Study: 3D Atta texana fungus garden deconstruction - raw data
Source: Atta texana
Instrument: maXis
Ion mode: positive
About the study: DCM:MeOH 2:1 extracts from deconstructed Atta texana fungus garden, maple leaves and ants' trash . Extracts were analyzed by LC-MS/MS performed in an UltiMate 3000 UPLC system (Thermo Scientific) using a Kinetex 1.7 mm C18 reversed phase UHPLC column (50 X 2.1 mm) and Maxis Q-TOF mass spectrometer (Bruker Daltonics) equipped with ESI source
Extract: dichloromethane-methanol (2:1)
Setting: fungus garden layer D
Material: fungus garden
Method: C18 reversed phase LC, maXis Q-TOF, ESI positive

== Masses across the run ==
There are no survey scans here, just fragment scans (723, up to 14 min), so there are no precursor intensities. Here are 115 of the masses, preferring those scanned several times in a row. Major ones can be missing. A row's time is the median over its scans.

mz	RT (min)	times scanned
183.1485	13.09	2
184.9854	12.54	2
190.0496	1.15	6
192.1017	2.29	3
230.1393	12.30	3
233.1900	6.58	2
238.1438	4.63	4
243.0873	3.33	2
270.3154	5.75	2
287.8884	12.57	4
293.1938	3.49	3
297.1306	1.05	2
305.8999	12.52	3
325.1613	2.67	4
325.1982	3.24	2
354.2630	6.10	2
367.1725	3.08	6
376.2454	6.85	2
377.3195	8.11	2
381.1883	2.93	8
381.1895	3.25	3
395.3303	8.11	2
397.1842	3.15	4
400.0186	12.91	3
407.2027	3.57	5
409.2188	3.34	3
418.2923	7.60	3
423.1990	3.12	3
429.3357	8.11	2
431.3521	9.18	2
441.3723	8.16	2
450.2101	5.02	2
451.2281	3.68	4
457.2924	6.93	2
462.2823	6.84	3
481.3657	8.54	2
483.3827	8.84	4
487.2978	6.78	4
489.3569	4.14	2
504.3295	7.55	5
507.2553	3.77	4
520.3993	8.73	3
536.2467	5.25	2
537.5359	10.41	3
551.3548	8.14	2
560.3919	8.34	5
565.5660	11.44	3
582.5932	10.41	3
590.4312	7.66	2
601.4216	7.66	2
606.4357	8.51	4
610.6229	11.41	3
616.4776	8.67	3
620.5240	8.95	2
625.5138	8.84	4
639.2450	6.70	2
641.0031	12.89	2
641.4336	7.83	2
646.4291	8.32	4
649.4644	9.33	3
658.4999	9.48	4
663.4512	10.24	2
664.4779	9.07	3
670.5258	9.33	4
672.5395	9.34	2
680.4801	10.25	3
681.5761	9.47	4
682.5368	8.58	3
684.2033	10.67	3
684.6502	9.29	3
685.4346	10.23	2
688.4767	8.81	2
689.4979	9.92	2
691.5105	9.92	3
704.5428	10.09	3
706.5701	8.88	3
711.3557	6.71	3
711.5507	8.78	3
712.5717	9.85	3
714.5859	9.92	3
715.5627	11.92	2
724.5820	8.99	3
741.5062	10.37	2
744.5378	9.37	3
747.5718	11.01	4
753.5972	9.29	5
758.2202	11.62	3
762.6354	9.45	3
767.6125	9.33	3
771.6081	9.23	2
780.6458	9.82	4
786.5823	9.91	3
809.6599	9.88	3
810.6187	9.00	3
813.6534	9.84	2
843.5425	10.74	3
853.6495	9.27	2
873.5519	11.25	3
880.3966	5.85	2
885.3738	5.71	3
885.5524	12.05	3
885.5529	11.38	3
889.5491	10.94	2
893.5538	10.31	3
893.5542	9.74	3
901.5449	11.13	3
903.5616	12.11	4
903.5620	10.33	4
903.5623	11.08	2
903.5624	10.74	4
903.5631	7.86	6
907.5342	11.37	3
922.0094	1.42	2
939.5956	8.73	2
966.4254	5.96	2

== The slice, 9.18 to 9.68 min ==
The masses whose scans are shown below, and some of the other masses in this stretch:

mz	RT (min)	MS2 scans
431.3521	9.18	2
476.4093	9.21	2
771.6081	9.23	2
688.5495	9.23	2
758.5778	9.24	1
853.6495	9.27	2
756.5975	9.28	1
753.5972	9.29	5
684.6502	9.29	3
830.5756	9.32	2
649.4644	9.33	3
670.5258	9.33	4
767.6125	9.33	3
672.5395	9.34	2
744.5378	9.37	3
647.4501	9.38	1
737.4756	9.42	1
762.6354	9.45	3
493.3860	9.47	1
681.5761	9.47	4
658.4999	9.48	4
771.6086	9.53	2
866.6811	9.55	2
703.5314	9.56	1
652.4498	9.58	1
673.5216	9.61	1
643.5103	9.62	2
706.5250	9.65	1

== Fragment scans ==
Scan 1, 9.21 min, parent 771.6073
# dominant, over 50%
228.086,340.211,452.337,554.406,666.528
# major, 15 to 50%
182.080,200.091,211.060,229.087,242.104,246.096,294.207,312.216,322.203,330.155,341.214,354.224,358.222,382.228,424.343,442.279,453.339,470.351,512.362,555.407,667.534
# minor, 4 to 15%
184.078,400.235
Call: C43H83N2O9+; most likely C43H79NO9 as [M+NH4]+. No structure assigned. (p = 0.77).
Peak formulas, by exact mass: 182.080: C9H12NO3+; 200.091: C9H14NO4+; 211.060: C10H11O5+; 228.086: C10H14NO5+; 242.104: C14H14N2O2+•; 246.096: C10H16NO6+; 294.207: C17H28NO3+; 312.216: C17H30NO4+; 322.203: C21H26N2O+•; 330.155: C15H24NO7+; 340.211: C18H30NO5+; 358.222: C18H32NO6+; 382.228: C28H30O+•; 400.235: C23H32N2O4+•; 424.343: C25H46NO4+; 442.279: C23H40NO7+; 452.337: C26H46NO5+; 554.406: C31H56NO7+; 666.528: C39H72NO7+

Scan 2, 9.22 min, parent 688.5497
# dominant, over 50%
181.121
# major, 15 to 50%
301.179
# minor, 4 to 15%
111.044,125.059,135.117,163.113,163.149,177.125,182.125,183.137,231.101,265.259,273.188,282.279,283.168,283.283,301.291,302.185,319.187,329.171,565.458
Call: Best ion formula, uncertain: C42H74NO6+. This scan alone may not settle the call. (p = 0.80).
Peak formulas, by exact mass: 111.044: C6H7O2+; 125.059: C7H9O2+; 135.117: C10H15+; 163.149: C12H19+; 181.121: C11H17O2+; 231.101: C14H15O3+; 282.279: C18H36NO+; 283.168: C19H23O2+; 301.179: C19H25O3+

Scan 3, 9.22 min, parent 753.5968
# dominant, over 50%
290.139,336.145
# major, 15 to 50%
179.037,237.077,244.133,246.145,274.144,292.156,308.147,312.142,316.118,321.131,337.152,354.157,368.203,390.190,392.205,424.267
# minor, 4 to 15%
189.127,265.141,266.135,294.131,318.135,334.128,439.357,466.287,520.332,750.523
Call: Tentatively the lipid HexCer 37:4;O2 (C43H77NO8, [M+NH4]+). This scan alone may not settle the call. (p = 0.54).
Peak formulas, by exact mass: 189.127: C13H17O+; 237.077: C15H11NO2+•; 244.133: C15H18NO2+; 274.144: C16H20NO3+; 290.139: C16H20NO4+; 292.156: C19H20N2O+•; 316.118: C17H18NO5+; 318.135: C17H20NO5+; 321.131: C17H21O6+; 334.128: C17H20NO6+; 336.145: C17H22NO6+; 337.152: C17H23NO6+•; 390.190: C21H28NO6+; 392.205: C21H30NO6+; 424.267: C23H38NO6+

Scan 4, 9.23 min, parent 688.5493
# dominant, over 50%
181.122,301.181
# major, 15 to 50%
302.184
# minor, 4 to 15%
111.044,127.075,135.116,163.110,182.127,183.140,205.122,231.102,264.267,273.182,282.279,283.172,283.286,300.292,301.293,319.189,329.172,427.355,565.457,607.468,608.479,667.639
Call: Best ion formula, uncertain: C42H74NO6+. This scan alone may not settle the call. (p = 0.80).
Peak formulas, by exact mass: 111.044: C6H7O2+; 127.075: C7H11O2+; 135.116: C10H15+; 181.122: C11H17O2+; 205.122: C13H17O2+; 231.102: C14H15O3+; 264.267: C18H34N+; 282.279: C18H36NO+; 301.181: C19H25O3+; 319.189: C19H27O4+; 427.355: C29H47O2+; 607.468: C40H63O4+

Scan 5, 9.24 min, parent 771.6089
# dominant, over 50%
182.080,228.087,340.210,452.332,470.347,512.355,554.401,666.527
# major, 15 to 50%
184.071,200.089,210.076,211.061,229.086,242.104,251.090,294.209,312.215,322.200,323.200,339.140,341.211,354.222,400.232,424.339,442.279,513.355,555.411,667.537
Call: C43H83N2O9+; most likely C43H79NO9 as [M+NH4]+. No structure assigned. (p = 0.76).
Peak formulas, by exact mass: 182.080: C9H12NO3+; 210.076: C10H12NO4+; 228.087: C10H14NO5+; 229.086: C14H13O3+; 242.104: C14H14N2O2+•; 294.209: C20H26N2+•; 312.215: C17H30NO4+; 322.200: C18H28NO4+; 323.200: C22H27O2+; 339.140: C12H23N2O9+; 340.210: C18H30NO5+; 354.222: C26H28N+; 400.232: C20H34NO7+; 442.279: C23H40NO7+; 470.347: C26H48NO6+; 512.355: C28H50NO7+; 513.355: C27H49N2O7+; 554.401: C31H56NO7+; 555.411: C31H57NO7+•; 666.527: C39H72NO7+

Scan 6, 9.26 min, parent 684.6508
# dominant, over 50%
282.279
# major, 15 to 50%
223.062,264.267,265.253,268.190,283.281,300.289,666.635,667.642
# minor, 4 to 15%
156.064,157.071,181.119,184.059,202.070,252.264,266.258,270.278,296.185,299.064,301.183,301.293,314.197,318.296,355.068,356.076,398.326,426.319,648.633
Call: The ion is C42H86NO5+. This scan alone may not settle the call.

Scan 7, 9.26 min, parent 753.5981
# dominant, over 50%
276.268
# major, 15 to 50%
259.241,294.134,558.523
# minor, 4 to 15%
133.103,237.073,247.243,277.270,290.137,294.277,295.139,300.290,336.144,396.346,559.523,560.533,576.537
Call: Likely the lipid HexCer 37:4;O2 (C43H77NO8, [M+NH4]+). (p = 0.76).
Peak formulas, by exact mass: 237.073: C7H13N2O7+; 247.243: C18H31+; 259.241: C19H31+; 276.268: C19H34N+; 290.137: C16H20NO4+; 294.134: C15H20NO5+; 300.290: C18H38NO2+; 336.144: C17H22NO6+; 396.346: C24H46NO3+; 558.523: C37H68NO2+

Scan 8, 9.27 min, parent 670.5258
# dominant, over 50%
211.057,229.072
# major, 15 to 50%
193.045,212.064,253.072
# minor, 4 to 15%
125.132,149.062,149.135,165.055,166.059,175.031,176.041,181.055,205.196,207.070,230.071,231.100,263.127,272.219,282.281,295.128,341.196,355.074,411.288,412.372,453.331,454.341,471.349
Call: Best ion formula, uncertain: C38H72NO8+. This scan alone may not settle the call.

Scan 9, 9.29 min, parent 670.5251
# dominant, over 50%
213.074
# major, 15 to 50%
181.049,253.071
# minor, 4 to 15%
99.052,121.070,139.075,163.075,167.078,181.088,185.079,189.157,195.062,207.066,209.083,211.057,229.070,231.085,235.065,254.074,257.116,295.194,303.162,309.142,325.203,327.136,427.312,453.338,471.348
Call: Best ion formula, uncertain: C38H72NO8+. This scan alone may not settle the call. (p = 0.76).
Chance of each structure for C38H68O8 [M+NH4]+: CCCCCCCCCCCCC(O)C1CCC(C(O)CCC2CC(CCCCCC(O)CC3=CC(C)OC3=O)OC(C)(C)O2)O1, p=10%; CCCCCCCCCCCCC(O)C1CCC(C(O)CCCC2OC(C)(C)OC2CCCCCC(O)CC2=CC(C)OC2=O)O1, p=9%; CCCCCCCCCCCCCCC(O)C1CC(O)C(C2CCC(CCCCCC(O)CC3=CC(C)OC3=O)OC(C)(C)O2)O1, p=3%; CCCCCCCCCCCCC1OC(C)(C)OC1CCC(O)C1CCC(CC(O)CCCCCC(O)CC2=CC(C)OC2=O)O1, p=3%; CCCCCCCCCCCCC(O)C1CCC(C(O)CCC(O)C2CCC(CCCCCCC(O)CC3=CC(C)OC3=O)O2)O1, p=3%; not listed, p=72%
Peak formulas, by exact mass: 139.075: C8H11O2+; 163.075: C10H11O2+; 181.049: C9H9O4+; 209.083: C14H11NO+•; 213.074: C10H13O5+; 229.070: C10H13O6+; 253.071: C12H13O6+; 257.116: C16H17O3+

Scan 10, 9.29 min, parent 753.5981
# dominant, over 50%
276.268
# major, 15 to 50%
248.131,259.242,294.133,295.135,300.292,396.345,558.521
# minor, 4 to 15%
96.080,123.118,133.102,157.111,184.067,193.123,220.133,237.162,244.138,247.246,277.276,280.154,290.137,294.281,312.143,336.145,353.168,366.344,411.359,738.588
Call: Tentatively the lipid HexCer 37:4;O2 (C43H77NO8, [M+NH4]+). (p = 0.58).
Peak formulas, by exact mass: 96.080: C6H10N+; 220.133: C13H18NO2+; 237.162: C18H21+; 248.131: C17H16N2+•; 259.242: C19H31+; 276.268: C19H34N+; 280.154: C15H22NO4+; 294.133: C15H20NO5+; 312.143: C15H22NO6+; 336.145: C17H22NO6+; 396.345: C24H46NO3+; 411.359: C24H47N2O3+

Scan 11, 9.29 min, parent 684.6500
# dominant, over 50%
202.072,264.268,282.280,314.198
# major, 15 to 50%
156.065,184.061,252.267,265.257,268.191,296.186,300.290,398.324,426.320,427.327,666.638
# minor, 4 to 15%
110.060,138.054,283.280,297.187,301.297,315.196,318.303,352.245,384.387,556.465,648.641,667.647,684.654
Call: C42H86NO5+; most likely C42H85NO5 as [M+H]+. No structure assigned. (p = 0.97).
Peak formulas, by exact mass: 110.060: C6H8NO+; 138.054: C7H8NO2+; 156.065: C7H10NO3+; 252.267: C17H34N+; 264.268: C18H34N+; 268.191: C15H26NO3+; 282.280: C18H36NO+; 300.290: C18H38NO2+; 666.638: C42H84NO4+ loss of H2O; 684.654: C42H86NO5+ (precursor)

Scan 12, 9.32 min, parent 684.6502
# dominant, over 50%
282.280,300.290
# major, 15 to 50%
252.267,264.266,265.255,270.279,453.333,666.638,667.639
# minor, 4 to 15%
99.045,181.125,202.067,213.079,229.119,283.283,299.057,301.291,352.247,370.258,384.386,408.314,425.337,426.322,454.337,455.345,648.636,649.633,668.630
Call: C42H86NO5+; most likely C42H85NO5 as [M+H]+. No structure assigned. This scan alone may not settle the call. (p = 0.92).
Peak formulas, by exact mass: 252.267: C17H34N+; 270.279: C17H36NO+; 282.280: C18H36NO+; 300.290: C18H38NO2+; 666.638: C42H84NO4+ loss of H2O

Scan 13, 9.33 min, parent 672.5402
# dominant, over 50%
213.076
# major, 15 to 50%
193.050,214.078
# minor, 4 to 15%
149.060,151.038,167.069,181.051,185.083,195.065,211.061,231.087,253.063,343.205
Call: Best ion formula, uncertain: C38H74NO8+. (p = 0.63).
Peak formulas, by exact mass: 149.060: C9H9O2+; 151.038: C8H7O3+; 193.050: C10H9O4+; 195.065: C10H11O4+; 211.061: C10H11O5+; 213.076: C10H13O5+

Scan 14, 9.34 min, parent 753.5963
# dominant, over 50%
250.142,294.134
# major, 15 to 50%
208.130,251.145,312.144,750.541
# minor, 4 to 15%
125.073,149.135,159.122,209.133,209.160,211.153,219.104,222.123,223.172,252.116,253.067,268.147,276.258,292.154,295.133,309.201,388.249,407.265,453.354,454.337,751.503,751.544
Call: Tentatively the lipid HexCer 37:4;O2 (C43H77NO8, [M+NH4]+). This scan alone may not settle the call. (p = 0.54).
Peak formulas, by exact mass: 253.067: C7H13N2O8+; 292.154: C16H22NO4+; 294.134: C15H20NO5+; 295.133: C19H19O3+; 309.201: C13H29N2O6+; 312.144: C15H22NO6+; 388.249: C23H34NO4+; 453.354: C22H49N2O7+; 454.337: C22H48NO8+

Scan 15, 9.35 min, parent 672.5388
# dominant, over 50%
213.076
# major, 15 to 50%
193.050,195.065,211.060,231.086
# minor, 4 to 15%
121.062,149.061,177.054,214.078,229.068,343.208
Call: Best ion formula, uncertain: C38H74NO8+. This scan alone may not settle the call. (p = 0.70).
Peak formulas, by exact mass: 177.054: C10H9O3+; 193.050: C10H9O4+; 195.065: C10H11O4+; 211.060: C10H11O5+; 213.076: C10H13O5+; 231.086: C10H15O6+

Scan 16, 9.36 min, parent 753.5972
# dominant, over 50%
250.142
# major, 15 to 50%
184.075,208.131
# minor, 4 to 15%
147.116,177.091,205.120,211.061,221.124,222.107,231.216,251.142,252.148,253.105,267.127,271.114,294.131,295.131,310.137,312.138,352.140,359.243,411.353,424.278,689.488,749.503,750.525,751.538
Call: Tentatively the lipid HexCer 37:4;O2 (C43H77NO8, [M+NH4]+). This scan alone may not settle the call. (p = 0.54).
Peak formulas, by exact mass: 147.116: C11H15+; 177.091: C11H13O2+; 184.075: C12H10NO+; 250.142: C14H20NO3+; 251.142: C18H19O+; 271.114: C8H19N2O8+; 352.140: C17H22NO7+; 359.243: C19H35O6+

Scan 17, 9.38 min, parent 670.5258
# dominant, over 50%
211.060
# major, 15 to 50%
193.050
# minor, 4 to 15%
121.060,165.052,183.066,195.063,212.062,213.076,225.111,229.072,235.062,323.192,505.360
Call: Best ion formula, uncertain: C38H72NO8+. This scan alone may not settle the call. (p = 0.77).
Chance of each structure for C38H68O8 [M+NH4]+: CCCCCCCCCCCCC(O)C1CCC(C(O)CCC2CC(CCCCCC(O)CC3=CC(C)OC3=O)OC(C)(C)O2)O1, p=10%; CCCCCCCCCCCCC(O)C1CCC(C(O)CCCC2OC(C)(C)OC2CCCCCC(O)CC2=CC(C)OC2=O)O1, p=9%; CCCCCCCCCCCCCCC(O)C1CC(O)C(C2CCC(CCCCCC(O)CC3=CC(C)OC3=O)OC(C)(C)O2)O1, p=3%; CCCCCCCCCCCCC1OC(C)(C)OC1CCC(O)C1CCC(CC(O)CCCCCC(O)CC2=CC(C)OC2=O)O1, p=3%; CCCCCCCCCCCCC(O)C1CCC(C(O)CCC(O)C2CCC(CCCCCCC(O)CC3=CC(C)OC3=O)O2)O1, p=3%; not listed, p=72%
Peak formulas, by exact mass: 193.050: C10H9O4+; 211.060: C10H11O5+; 213.076: C10H13O5+; 225.111: C12H17O4+; 229.072: C10H13O6+

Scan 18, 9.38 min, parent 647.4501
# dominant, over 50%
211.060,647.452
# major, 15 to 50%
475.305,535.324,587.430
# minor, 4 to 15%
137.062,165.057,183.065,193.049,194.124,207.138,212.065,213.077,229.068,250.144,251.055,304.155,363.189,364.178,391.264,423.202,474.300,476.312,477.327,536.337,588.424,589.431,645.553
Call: C36H64NaO8+; most likely C36H64O8 as [M+Na]+. No structure assigned. This scan alone may not settle the call. (p = 0.80).
Peak formulas, by exact mass: 183.065: C9H11O4+; 193.049: C10H9O4+; 207.138: C13H19O2+; 211.060: C10H11O5+; 229.068: C8H14NaO6+; 251.055: C12H11O6+; 476.312: C26H45NaO6+•; 535.324: C28H48NaO8+; 647.452: C36H64NaO8+ (precursor)

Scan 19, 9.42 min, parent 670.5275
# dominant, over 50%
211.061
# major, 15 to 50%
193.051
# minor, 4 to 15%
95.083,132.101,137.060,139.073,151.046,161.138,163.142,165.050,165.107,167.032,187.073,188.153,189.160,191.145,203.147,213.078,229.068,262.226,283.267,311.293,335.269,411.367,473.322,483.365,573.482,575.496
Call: Best ion formula, uncertain: C38H72NO8+. This scan alone may not settle the call.

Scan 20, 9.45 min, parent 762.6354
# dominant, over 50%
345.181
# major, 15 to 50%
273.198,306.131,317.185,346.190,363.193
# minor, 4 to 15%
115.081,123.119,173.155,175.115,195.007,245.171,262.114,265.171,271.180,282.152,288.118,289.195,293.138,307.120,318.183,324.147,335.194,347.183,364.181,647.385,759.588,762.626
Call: Tentatively the lipid PA O-40:1 (C43H85O7P, [M+NH4]+). (p = 0.54).
Peak formulas, by exact mass: 289.195: C22H25+; 318.183: C15H29NO4P+; 345.181: C17H30O5P+

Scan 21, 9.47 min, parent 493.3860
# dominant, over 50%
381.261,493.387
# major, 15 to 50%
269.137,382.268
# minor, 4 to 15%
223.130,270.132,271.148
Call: C28H54NaO5+; most likely C28H54O5 as [M+Na]+. No structure assigned. (p = 0.81).
Chance of each structure for C28H54O5 [M+Na]+: 2-ethylhexyl 6-[6-(2-ethylhexoxy)-6-oxohexoxy]hexanoate, CCCCC(CC)COC(=O)CCCCCOCCCCCC(=O)OCC(CC)CCCC, p=21%; CCCCC(CC)COC(=O)CC(OCC(CC)CCCC)C(=O)OCC(CC)CCCC (in silico), p=3%; not listed, p=76%
Peak formulas, by exact mass: 223.130: C11H20NaO3+; 269.137: C12H22NaO5+; 381.261: C20H38NaO5+; 493.387: C28H54NaO5+ (precursor)

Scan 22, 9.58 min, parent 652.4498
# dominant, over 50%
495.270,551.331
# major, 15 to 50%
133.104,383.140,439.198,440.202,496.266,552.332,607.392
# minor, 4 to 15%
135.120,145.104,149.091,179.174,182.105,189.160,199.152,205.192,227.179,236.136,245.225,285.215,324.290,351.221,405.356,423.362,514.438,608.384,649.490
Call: Mass differences fit C2H7N to 607.392. Low-mass fragments fit 149.091 C5H13N2O3+.

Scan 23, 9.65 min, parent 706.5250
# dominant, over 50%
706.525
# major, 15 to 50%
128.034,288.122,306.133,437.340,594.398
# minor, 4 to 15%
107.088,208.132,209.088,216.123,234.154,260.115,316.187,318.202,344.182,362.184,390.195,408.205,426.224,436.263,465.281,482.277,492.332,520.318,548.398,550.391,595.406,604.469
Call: Low-mass fragments fit 128.034 C5H6NO3+.

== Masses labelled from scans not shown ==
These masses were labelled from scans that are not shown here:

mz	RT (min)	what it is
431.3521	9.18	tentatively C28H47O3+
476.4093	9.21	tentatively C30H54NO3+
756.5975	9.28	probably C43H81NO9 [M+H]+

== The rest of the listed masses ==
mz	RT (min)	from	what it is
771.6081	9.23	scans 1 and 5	probably C43H79NO9 [M+NH4]+
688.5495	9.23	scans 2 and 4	tentatively C42H74NO6+
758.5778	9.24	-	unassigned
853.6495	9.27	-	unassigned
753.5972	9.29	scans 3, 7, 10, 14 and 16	likely HexCer 37:4;O2, C43H77NO8 [M+NH4]+
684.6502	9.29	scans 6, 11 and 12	probably C42H85NO5 [M+H]+
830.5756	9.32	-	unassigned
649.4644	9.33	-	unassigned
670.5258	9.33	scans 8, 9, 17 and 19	tentatively C38H72NO8+
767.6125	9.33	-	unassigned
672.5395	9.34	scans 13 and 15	tentatively C38H74NO8+
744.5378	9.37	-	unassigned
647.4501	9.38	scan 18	probably C36H64O8 [M+Na]+
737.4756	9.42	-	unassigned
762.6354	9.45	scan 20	tentatively PA O-40:1, C43H85O7P [M+NH4]+
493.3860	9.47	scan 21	probably C28H54O5 [M+Na]+
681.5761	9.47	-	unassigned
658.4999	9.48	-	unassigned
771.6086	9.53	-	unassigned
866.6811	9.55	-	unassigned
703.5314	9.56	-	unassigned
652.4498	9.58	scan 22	unassigned
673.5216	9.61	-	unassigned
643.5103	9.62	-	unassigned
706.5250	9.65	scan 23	unassigned